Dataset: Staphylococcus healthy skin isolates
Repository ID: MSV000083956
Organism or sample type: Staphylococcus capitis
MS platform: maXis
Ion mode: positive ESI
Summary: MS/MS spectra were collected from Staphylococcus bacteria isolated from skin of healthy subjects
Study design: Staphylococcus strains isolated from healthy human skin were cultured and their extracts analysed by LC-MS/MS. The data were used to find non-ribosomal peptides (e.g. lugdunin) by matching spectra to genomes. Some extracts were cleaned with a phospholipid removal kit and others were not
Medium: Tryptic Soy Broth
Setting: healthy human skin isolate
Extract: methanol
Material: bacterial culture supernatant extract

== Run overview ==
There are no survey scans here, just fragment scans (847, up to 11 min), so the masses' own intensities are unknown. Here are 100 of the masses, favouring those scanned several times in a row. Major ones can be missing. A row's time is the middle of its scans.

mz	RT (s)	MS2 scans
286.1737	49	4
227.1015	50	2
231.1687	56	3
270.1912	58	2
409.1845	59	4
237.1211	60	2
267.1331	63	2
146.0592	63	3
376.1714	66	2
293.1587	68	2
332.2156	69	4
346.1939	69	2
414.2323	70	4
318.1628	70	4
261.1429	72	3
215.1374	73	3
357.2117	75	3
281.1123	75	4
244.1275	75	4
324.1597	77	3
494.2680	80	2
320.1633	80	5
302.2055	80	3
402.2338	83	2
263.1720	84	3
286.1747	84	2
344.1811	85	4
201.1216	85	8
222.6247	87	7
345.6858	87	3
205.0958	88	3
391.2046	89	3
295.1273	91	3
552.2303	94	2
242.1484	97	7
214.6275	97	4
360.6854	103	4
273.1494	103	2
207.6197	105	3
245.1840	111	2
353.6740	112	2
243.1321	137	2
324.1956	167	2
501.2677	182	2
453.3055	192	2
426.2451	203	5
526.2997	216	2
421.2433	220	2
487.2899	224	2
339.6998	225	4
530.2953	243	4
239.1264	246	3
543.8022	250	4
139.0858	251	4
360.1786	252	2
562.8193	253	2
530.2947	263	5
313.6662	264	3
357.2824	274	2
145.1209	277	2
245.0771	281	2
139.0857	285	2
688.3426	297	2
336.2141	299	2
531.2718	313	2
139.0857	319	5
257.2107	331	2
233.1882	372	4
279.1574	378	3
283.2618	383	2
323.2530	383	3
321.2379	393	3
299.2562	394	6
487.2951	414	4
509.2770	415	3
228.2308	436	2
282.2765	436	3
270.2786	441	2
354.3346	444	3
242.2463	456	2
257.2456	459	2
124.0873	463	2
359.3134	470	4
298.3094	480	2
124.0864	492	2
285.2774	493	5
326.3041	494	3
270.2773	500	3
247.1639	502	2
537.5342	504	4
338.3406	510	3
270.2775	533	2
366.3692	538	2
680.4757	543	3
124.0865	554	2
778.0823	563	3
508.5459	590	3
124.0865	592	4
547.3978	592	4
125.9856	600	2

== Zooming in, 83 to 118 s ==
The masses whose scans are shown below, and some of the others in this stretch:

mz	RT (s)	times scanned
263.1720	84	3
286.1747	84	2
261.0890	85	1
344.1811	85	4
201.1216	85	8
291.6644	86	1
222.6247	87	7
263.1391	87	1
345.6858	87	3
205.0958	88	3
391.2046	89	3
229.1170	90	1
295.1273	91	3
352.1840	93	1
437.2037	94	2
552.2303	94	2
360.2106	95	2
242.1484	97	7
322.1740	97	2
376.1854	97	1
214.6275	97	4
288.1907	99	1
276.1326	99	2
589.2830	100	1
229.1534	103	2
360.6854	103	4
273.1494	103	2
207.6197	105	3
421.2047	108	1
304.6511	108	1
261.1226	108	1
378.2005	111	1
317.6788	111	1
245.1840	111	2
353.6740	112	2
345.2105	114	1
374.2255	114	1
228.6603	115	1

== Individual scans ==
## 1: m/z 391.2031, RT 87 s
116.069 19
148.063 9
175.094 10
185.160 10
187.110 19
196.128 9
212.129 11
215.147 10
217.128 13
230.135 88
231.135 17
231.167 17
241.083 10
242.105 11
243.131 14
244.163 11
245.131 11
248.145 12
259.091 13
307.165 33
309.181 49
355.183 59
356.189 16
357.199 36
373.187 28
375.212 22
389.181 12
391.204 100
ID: Likely formula C17H30N2O8 ([M+H]+, ion C17H31N2O8+). This scan alone may not settle the call.
Fragment ions: m/z 116.069 C5H10NO2+ | m/z 175.094 C8H15O4+ | m/z 187.110 C13H15O+ | m/z 212.129 C11H18NO3+ (C6H13NO5 lost) | m/z 231.167 C11H23N2O3+ (C6H8O5 lost) | m/z 243.131 C11H19N2O4+ (C6H12O4 lost) | m/z 245.131 C14H17N2O2+ | m/z 259.091 C10H15N2O6+ (C7H16O2 lost) | m/z 307.165 C16H23N2O4+ | m/z 309.181 C16H25N2O4+ | m/z 355.183 C17H27N2O6+ (2 H2O lost) | m/z 391.204 C17H31N2O8+ precursor

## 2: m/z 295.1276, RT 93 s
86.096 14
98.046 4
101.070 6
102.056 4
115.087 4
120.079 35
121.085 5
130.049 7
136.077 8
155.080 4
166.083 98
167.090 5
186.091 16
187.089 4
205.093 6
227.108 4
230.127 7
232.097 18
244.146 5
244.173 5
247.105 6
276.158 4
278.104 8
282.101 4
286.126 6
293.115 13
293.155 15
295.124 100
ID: Candidate ion formulas, none certain: C14H19N2O5+ 0.57. If right, neutral C14H18N2O5, [M+H]+. Assuming C14H19N2O5+: peaks explained: 278.104 C14H16NO5+, 247.105 C13H15N2O3+, 232.097 C13H14NO3+, 186.091 C12H12NO+, 167.090 C6H15O5+, 155.080 C7H11N2O2+, 136.077 C8H10NO+, 130.049 C5H8NO3+, 121.085 C5H13O3+, 120.079 C8H10N+, 115.087 C5H11N2O+, 101.070 C4H9N2O+, 86.096 C5H12N+. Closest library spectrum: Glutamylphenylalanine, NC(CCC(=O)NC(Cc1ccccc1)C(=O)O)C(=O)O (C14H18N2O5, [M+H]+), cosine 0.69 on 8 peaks; too weak to name it. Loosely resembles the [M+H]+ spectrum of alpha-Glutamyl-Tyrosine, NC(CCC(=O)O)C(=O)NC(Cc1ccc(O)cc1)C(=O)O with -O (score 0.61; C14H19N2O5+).

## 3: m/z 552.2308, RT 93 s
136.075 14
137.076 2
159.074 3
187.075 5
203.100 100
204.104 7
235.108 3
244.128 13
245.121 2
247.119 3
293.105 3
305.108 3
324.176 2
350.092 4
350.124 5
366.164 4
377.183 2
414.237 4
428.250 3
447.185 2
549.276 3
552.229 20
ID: Likely formula C24H33N5O10 ([M+H]+, ion C24H34N5O10+). Likely class: Polypeptides. This scan alone may not settle the call.
Fragment ions: m/z 136.075 C8H10NO+ | m/z 187.075 C12H11O2+ | m/z 244.128 C10H18N3O4+ | m/z 350.124 C17H20NO7+ | m/z 552.229 C24H34N5O10+ precursor
Candidates for C24H33N5O10 [M+H]+, with the chance of each: CC(NC(=O)C(N)CC(=O)O)C(=O)NC(Cc1ccc(O)cc1)C(=O)N1CCCC1C(=O)NC(CO)C(=O)O (49%) | not listed (51%)

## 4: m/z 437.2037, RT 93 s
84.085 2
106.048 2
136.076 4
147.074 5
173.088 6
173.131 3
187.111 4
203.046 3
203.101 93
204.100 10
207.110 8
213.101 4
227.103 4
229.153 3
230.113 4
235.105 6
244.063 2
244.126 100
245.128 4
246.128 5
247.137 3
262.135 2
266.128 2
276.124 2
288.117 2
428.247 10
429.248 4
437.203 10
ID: Candidate ion formulas, none certain: C25H29N2O5+ 0.09. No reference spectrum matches.

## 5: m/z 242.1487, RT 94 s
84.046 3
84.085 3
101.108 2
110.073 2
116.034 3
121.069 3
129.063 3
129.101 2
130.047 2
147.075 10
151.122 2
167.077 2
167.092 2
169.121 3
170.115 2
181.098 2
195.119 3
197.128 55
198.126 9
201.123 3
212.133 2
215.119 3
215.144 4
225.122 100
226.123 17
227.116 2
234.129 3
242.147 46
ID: Tentatively CC(C)CC1NC(=O)C(CCC(N)=O)NC1=O or a related isomer (C11H19N3O3, [M+H]+).
Fragment ions: m/z 147.075 C5H11N2O3+ (C6H9N lost) | m/z 197.128 C10H17N2O2+ (CH3NO lost) | m/z 225.122 C11H17N2O3+ (NH3 lost) | m/z 242.147 C11H20N3O3+ precursor

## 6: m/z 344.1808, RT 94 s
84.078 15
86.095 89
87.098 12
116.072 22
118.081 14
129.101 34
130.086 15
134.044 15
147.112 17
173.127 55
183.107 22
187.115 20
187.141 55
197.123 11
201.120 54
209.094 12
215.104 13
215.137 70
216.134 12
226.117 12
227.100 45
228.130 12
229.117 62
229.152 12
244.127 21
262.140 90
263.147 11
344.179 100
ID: Likely formula C15H25N3O6 ([M+H]+, ion C15H26N3O6+). This scan alone may not settle the call.
Fragment ions: m/z 86.095 C5H12N+ | m/z 116.072 C5H10NO2+ | m/z 129.101 C6H13N2O+ | m/z 130.086 C6H12NO2+ | m/z 134.044 C4H8NO4+ | m/z 147.112 C6H15N2O2+ (C9H11NO4 lost) | m/z 173.127 C8H17N2O2+ (C7H9NO4 lost) | m/z 215.104 C9H15N2O4+ (C6H11NO2 lost) | m/z 215.137 C10H19N2O3+ (C5H7NO3 lost) | m/z 216.134 C9H18N3O3+ (C6H8O3 lost) | m/z 226.117 C10H16N3O3+ (C5H10O3 lost) | m/z 227.100 C10H15N2O4+ (C5H11NO2 lost) | m/z 229.117 C10H17N2O4+ (C5H9NO2 lost) | m/z 229.152 C11H21N2O3+ (C4H5NO3 lost) | m/z 244.127 C10H18N3O4+ (C5H8O2 lost) | m/z 262.140 C10H20N3O5+ (C5H6O lost) | m/z 263.147 C12H23O6+ (C3H3N3 lost) | m/z 344.179 C15H26N3O6+ precursor

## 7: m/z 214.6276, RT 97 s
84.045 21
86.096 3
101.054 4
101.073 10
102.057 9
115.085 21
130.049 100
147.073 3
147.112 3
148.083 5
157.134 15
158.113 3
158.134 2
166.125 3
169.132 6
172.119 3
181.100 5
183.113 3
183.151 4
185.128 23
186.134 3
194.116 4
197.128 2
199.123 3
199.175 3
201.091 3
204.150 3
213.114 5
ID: Formula: undetermined. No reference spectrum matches.

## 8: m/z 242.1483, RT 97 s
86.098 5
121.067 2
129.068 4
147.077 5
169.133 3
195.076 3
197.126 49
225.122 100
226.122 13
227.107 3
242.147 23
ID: Likely formula C11H19N3O3 ([M+H]+, ion C11H20N3O3+). This scan alone may not settle the call.
Fragment ions: m/z 147.077 C5H11N2O3+ (C6H9N lost) | m/z 225.122 C11H17N2O3+ (NH3 lost) | m/z 242.147 C11H20N3O3+ precursor

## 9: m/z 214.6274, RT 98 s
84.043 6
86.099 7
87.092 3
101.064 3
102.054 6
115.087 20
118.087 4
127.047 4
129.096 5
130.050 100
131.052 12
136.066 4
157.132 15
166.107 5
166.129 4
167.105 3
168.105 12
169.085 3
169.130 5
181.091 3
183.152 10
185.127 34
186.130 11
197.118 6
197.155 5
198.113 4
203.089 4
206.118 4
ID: Formula: undetermined. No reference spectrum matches.

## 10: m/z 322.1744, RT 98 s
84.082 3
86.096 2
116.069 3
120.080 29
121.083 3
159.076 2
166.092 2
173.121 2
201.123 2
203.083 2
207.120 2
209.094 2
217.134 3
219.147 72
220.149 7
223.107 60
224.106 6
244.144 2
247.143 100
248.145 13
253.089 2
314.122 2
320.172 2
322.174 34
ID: [M+H]+ of C16H23N3O4; probably Val-Phe-Gly, CC(C)C(N)C(=O)NC(Cc1ccccc1)C(=O)NCC(=O)O or a near isomer. Likely class: Polypeptides.
Fragment ions: m/z 120.080 C8H10N+ | m/z 219.147 C13H19N2O+ (C3H5NO3 lost) | m/z 223.107 C11H15N2O3+ (C5H9NO lost) | m/z 224.106 C15H14NO+ | m/z 247.143 C14H19N2O2+ (C2H5NO2 lost) | m/z 322.174 C16H24N3O4+ precursor

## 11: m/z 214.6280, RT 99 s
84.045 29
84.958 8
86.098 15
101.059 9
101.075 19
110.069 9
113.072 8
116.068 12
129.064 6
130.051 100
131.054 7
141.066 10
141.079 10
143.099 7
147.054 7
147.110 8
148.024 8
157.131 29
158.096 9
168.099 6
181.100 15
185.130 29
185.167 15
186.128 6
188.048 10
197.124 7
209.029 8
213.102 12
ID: Formula: undetermined. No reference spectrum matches.

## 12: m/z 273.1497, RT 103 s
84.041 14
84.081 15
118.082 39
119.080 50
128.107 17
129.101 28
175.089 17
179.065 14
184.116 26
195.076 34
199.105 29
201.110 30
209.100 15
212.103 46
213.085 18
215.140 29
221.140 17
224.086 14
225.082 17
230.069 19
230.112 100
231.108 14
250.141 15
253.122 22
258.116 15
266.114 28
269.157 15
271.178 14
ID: Fragments with one fitting formula: 119.080 C4H11N2O2+, 84.081 C5H10N+. Formula: undetermined. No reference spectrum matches.

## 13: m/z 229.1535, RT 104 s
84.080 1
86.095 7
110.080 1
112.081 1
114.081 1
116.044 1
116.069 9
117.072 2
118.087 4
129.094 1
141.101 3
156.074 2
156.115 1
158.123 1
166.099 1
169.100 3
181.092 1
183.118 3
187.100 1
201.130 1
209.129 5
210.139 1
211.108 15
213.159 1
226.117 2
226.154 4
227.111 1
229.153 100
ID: Ion formula C11H21N2O3+; adduct and structure open. This scan alone may not settle the call.

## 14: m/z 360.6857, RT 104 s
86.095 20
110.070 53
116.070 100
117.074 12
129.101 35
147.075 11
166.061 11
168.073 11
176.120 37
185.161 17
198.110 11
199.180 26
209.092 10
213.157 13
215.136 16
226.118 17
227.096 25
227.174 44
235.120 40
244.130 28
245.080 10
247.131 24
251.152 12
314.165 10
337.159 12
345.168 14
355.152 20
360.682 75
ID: Fragments with one fitting formula: 147.075 C5H11N2O3+, 116.070 C5H10NO2+, 86.095 C5H12N+. Formula: undetermined. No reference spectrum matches.

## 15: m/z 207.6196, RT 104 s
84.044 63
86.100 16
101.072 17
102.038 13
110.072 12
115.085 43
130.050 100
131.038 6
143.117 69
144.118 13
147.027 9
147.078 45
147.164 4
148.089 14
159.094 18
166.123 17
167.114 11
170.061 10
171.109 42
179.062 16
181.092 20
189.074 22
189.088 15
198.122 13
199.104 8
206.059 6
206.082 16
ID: Formula: undetermined. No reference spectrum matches.

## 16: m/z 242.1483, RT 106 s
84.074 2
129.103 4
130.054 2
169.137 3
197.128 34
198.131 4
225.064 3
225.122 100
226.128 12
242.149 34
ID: [M+H]+ of C11H19N3O3; probably CC(C)CC1NC(=O)C(CCC(N)=O)NC1=O or a near isomer. Likely class: Carboxylic acids and derivatives.
Fragment ions: m/z 197.128 C10H17N2O2+ (CH3NO lost) | m/z 225.122 C11H17N2O3+ (NH3 lost) | m/z 242.149 C11H20N3O3+ precursor

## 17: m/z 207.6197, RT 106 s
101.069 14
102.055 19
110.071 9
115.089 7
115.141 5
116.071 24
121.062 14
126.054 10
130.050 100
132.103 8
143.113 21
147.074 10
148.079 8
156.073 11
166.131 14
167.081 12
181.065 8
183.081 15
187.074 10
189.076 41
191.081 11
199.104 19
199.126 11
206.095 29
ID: Formula: undetermined. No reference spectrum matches.

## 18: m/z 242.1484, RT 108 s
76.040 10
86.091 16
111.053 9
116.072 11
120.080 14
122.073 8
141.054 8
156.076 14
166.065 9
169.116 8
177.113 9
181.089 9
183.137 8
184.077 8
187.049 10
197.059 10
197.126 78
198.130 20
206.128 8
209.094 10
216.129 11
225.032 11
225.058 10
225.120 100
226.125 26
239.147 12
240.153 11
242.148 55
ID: Ion formula C11H20N3O3+; adduct and structure open. This scan alone may not settle the call. Much of the strong signal is not assigned to this ion.

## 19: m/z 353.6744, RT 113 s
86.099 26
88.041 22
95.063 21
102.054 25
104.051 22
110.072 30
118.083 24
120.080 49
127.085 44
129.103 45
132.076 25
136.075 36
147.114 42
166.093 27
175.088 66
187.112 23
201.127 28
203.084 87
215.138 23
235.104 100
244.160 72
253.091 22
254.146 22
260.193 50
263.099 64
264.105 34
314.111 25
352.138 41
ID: Fragments with one fitting formula: 102.054 C4H8NO2+, 88.041 C3H6NO2+. Formula: undetermined. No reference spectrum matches.

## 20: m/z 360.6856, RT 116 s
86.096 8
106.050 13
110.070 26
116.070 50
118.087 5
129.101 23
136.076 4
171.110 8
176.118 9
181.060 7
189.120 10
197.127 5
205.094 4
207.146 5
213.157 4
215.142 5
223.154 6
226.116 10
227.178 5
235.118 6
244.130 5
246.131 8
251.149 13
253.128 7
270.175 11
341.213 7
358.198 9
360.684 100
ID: Fragments with one fitting formula: 118.087 C5H12NO2+, 116.070 C5H10NO2+, 86.096 C5H12N+. Formula: undetermined. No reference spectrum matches.

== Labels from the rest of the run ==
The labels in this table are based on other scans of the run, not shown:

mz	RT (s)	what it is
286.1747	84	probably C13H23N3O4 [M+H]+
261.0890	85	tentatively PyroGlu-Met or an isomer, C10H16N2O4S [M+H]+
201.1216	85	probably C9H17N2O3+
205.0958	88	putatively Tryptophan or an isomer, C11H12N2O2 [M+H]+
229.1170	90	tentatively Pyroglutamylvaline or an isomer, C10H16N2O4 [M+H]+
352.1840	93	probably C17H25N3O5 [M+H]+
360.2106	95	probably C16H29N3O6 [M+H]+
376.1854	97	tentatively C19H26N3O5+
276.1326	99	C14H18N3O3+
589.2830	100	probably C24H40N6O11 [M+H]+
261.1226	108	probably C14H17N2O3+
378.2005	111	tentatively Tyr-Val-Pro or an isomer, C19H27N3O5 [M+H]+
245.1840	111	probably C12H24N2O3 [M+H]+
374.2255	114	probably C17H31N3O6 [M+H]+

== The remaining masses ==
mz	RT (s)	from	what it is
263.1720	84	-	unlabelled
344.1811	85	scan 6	probably C15H25N3O6 [M+H]+
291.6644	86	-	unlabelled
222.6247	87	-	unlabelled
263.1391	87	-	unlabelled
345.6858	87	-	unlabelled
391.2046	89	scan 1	probably C17H30N2O8 [M+H]+
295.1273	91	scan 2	unlabelled
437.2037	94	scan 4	unlabelled
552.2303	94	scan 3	probably C24H33N5O10 [M+H]+
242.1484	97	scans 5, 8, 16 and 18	likely CC(C)CC1NC(=O)C(CCC(N)=O)NC1=O or an isomer, C11H19N3O3 [M+H]+
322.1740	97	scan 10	likely Val-Phe-Gly or an isomer, C16H23N3O4 [M+H]+
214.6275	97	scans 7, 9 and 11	unlabelled
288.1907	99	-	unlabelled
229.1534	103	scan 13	probably C11H21N2O3+
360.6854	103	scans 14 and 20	unlabelled
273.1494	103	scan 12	unlabelled
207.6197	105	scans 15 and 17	unlabelled
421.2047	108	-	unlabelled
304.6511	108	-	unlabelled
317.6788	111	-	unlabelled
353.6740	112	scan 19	unlabelled
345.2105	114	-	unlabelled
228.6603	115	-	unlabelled